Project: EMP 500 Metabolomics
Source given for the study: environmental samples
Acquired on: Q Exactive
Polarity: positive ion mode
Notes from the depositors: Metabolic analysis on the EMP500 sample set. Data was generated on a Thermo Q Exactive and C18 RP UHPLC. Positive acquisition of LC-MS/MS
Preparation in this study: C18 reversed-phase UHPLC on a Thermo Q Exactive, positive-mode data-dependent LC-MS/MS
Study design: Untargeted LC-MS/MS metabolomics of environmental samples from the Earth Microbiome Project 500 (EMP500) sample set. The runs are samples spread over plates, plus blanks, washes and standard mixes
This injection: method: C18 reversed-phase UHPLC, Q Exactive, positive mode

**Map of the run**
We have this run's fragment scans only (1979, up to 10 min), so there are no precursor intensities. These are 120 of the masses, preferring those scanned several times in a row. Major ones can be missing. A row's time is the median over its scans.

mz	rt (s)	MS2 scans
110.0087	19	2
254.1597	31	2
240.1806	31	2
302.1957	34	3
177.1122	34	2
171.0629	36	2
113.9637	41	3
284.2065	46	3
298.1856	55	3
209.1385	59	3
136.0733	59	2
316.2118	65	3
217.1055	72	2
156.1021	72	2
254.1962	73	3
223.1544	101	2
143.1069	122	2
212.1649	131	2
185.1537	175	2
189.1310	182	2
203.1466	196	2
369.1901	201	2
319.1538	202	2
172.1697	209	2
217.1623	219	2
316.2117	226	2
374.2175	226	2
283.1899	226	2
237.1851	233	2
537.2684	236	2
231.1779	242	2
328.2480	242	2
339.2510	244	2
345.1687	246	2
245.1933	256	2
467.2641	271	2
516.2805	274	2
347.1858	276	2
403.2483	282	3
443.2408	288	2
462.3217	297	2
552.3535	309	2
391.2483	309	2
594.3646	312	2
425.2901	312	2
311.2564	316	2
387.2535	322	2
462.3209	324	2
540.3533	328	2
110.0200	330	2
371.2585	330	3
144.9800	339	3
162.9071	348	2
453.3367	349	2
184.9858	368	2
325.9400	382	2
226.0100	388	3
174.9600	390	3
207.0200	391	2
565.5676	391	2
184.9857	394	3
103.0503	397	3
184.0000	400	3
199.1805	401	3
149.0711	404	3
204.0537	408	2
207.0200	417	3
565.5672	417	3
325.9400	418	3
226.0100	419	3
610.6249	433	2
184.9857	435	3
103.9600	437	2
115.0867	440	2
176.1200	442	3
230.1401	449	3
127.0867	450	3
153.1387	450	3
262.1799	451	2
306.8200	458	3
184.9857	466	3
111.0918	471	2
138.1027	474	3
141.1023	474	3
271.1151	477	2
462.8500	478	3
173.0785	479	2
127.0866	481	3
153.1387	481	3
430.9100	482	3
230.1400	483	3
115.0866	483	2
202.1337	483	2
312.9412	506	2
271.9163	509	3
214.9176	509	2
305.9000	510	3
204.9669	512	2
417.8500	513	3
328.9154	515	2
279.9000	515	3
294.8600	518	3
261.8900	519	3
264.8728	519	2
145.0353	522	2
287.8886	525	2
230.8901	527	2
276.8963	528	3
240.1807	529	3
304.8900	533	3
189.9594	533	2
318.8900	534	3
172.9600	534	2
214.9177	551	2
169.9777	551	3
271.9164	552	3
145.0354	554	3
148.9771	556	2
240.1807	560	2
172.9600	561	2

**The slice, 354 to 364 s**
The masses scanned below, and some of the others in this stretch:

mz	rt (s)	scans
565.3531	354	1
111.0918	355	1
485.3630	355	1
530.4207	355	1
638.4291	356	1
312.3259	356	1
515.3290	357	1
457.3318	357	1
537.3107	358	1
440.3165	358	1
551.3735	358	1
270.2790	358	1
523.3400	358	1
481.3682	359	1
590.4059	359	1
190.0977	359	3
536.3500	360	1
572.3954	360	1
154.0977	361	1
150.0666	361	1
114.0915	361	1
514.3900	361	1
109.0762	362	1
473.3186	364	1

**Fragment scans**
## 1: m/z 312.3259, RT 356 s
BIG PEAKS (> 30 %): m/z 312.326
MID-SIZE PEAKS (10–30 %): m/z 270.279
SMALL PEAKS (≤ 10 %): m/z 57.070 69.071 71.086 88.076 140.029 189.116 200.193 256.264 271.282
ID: The ion is C20H42NO+.
Candidates for C20H41NO [M+H]+, with the chance of each: 16% N-propylheptadecanamide, CCCCCCCCCCCCCCCCC(=O)NCCC; 8% N-propan-2-ylheptadecanamide, CCCCCCCCCCCCCCCCC(=O)NC(C)C; 5% Icosanamide, CCCCCCCCCCCCCCCCCCCC(N)=O; 71% something else

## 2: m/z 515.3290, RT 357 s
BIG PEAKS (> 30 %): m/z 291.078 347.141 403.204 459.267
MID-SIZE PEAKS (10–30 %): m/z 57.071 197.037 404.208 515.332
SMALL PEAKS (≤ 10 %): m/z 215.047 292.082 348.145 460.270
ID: Peaks explained: 459.267 C27H40O4P+, 403.204 C23H32O4P+, 347.141 C19H24O4P+, 291.078 C15H16O4P+, 197.037 C9H10O3P+, 57.071 C4H9+. Likely formula C31H47O4P ([M+H]+, ion C31H48O4P+).

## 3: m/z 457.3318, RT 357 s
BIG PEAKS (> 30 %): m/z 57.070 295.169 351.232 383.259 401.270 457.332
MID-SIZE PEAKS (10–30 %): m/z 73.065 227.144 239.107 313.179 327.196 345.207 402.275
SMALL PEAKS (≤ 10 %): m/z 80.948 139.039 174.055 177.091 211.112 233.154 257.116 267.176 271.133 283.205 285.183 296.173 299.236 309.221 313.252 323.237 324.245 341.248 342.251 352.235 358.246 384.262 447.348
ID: Fragment formulas: 401.270 C25H37O4+, 57.070 C4H9+. Tentative composition C29H45O4+.

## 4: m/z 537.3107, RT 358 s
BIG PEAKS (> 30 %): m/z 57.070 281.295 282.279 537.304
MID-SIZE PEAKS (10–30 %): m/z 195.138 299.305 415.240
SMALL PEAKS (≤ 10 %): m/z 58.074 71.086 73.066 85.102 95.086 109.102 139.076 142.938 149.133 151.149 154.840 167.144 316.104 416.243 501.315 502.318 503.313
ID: Appears at about the same time as scan 2, and the two masses fit one molecule, C31H47O4P, as [M+H]+ there and [M+Na]+ here. So this ion is probably C31H47NaO4P+.

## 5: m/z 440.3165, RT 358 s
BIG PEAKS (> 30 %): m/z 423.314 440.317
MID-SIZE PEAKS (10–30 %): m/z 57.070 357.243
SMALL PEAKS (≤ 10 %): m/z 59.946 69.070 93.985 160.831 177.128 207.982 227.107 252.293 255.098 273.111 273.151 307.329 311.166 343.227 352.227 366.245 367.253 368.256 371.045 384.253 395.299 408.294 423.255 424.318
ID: The ion is C28H42NO3+.

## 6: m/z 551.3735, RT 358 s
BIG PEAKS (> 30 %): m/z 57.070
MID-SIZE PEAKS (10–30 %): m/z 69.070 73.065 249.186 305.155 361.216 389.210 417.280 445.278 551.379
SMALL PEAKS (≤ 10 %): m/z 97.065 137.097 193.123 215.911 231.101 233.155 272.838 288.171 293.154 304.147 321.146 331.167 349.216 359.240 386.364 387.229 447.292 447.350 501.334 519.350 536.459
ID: Tentative composition C35H51O5+. This scan alone may not settle the call.

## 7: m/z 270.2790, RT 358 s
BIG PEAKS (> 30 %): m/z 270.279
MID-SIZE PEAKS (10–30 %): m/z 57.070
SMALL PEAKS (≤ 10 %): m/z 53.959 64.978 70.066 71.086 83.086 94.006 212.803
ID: Likely formula C17H35NO ([M+H]+, ion C17H36NO+).

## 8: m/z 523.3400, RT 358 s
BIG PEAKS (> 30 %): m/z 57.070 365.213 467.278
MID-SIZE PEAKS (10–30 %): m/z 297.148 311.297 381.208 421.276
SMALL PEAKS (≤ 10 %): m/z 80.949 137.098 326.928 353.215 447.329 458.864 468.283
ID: Tentative composition C31H48NaO5+. This ion alone may not settle the call.

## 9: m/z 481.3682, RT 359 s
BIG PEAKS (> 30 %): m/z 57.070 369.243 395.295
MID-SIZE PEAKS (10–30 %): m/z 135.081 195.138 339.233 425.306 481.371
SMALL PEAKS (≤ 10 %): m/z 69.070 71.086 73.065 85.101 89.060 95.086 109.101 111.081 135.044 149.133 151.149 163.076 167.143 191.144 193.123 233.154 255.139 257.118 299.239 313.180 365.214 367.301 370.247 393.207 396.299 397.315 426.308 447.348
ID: Likely formula C32H48O3 ([M+H]+, ion C32H49O3+).

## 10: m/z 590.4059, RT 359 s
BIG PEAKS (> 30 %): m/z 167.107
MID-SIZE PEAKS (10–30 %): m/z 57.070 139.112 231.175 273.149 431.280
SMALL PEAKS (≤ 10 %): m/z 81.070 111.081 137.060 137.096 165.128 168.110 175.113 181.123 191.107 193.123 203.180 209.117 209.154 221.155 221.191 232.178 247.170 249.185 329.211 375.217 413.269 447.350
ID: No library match. Ranked ion formulas (unconfirmed): C34H56NO7+ 0.55. By mass alone: 57.070 C4H9+.

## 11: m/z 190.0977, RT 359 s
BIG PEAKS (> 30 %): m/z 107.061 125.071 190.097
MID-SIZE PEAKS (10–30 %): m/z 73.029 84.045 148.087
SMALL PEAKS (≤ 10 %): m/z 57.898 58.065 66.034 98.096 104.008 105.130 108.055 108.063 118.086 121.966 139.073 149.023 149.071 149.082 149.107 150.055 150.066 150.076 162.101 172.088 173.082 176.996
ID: Fragments: 148.087 C8H10N3+, 125.071 C6H9N2O+, 107.061 C6H7N2+, 84.045 C4H6NO+. Likely formula C10H11N3O ([M+H]+, ion C10H12N3O+).
Candidates for C10H11N3O [M+H]+, with the chance of each: 12% Cc1cc(C)n2c(=O)cc(C)nc2n1 (in silico); 88% something else

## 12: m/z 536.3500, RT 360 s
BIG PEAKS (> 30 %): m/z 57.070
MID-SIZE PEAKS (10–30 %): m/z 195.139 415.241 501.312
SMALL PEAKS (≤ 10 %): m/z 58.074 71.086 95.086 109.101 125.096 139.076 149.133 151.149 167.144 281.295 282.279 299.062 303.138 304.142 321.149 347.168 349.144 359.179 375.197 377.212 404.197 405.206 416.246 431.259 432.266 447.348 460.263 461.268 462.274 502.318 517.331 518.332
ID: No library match. No confident formula. Neutral losses: H2O + NH3 to 501.312. By mass alone: 109.101 C8H13+, 57.070 C4H9+.

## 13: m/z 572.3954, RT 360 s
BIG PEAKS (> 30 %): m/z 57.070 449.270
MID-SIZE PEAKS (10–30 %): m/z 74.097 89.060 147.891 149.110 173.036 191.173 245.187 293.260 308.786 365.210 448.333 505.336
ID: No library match. No confident formula. By mass alone: 89.060 C4H9O2+, 74.097 C4H12N+, 57.070 C4H9+. Commonly read as 89.060 (polyethylene glycol unit), though other structures fit.

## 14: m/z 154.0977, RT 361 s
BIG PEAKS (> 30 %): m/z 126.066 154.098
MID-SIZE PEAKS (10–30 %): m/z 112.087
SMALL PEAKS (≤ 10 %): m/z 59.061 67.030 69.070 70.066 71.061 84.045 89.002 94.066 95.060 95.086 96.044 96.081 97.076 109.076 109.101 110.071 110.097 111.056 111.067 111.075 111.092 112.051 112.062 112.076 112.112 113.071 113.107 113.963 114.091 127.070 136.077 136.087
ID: Likely formula C7H11N3O ([M+H]+, ion C7H12N3O+).
Candidates for C7H11N3O [M+H]+, with the chance of each: 23% N-Acetylhistamine, CC(=O)NCCc1c[nH]cn1; 77% something else

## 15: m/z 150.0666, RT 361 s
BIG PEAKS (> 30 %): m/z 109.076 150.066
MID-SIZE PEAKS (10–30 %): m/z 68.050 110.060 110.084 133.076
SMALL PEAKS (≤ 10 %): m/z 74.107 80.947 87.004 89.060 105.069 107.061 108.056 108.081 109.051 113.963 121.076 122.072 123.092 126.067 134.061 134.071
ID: Assigned ions: 110.060 C6H8NO+, 108.056 C5H6N3+, 68.050 C4H6N+. Tentative composition C7H8N3O+.

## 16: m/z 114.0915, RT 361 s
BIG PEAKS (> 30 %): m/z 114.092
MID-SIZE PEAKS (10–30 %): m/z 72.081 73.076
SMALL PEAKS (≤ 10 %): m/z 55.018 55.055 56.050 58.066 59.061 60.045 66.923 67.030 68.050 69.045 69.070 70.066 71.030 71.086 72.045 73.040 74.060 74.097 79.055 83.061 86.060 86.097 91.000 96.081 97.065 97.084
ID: Likely formula C6H11NO ([M+H]+, ion C6H12NO+).
Candidates for C6H11NO [M+H]+, with the chance of each: 22% Caprolactam, OC1=NCCCCC1; 7% 3-iminohexan-2-one, CCCC(=N)C(C)=O; 4% 4-iminohexan-2-one, CCC(=N)CC(C)=O; 67% something else

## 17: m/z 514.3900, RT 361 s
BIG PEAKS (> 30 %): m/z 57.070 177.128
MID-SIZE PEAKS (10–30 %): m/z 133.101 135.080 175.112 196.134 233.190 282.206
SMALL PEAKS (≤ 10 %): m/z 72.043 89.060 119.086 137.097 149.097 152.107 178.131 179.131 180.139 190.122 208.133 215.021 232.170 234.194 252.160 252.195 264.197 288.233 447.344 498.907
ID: Tentative composition C32H52NO4+.

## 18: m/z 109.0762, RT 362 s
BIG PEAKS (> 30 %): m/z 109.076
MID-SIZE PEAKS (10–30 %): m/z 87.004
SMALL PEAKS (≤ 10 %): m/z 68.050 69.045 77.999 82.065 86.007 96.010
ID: Assigned ions: 69.045 C3H5N2+, 68.050 C4H6N+. The ion is C6H9N2+.

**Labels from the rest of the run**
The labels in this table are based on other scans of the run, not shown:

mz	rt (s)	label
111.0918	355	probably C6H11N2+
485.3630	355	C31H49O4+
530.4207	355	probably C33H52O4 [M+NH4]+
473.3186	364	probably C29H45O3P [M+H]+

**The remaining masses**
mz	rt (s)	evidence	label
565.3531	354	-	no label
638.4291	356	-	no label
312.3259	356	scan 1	C20H42NO+
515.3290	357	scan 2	probably C31H47O4P [M+H]+
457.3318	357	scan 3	tentatively C29H45O4+
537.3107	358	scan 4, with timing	probably [M+Na]+ of the molecule that gives 515.3290 (C31H47O4P)
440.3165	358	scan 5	C28H42NO3+
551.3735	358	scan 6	tentatively C35H51O5+
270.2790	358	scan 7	probably C17H35NO [M+H]+
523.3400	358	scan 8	tentatively C31H48NaO5+
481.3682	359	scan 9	probably C32H48O3 [M+H]+
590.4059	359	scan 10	no label
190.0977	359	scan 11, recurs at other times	probably C10H11N3O [M+H]+ (perhaps background, or a peak's tail)
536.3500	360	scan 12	no label
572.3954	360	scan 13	no label
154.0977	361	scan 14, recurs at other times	probably C7H11N3O [M+H]+ (perhaps background, or a peak's tail)
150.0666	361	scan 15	tentatively C7H8N3O+
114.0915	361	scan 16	probably C6H11NO [M+H]+
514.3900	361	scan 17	tentatively C32H52NO4+
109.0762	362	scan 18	probably C6H9N2+

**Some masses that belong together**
- At 357 s, 2 masses probably come from one molecule, C31H47O4P: 515.3290 [M+H]+ and 537.3107 [M+Na]+.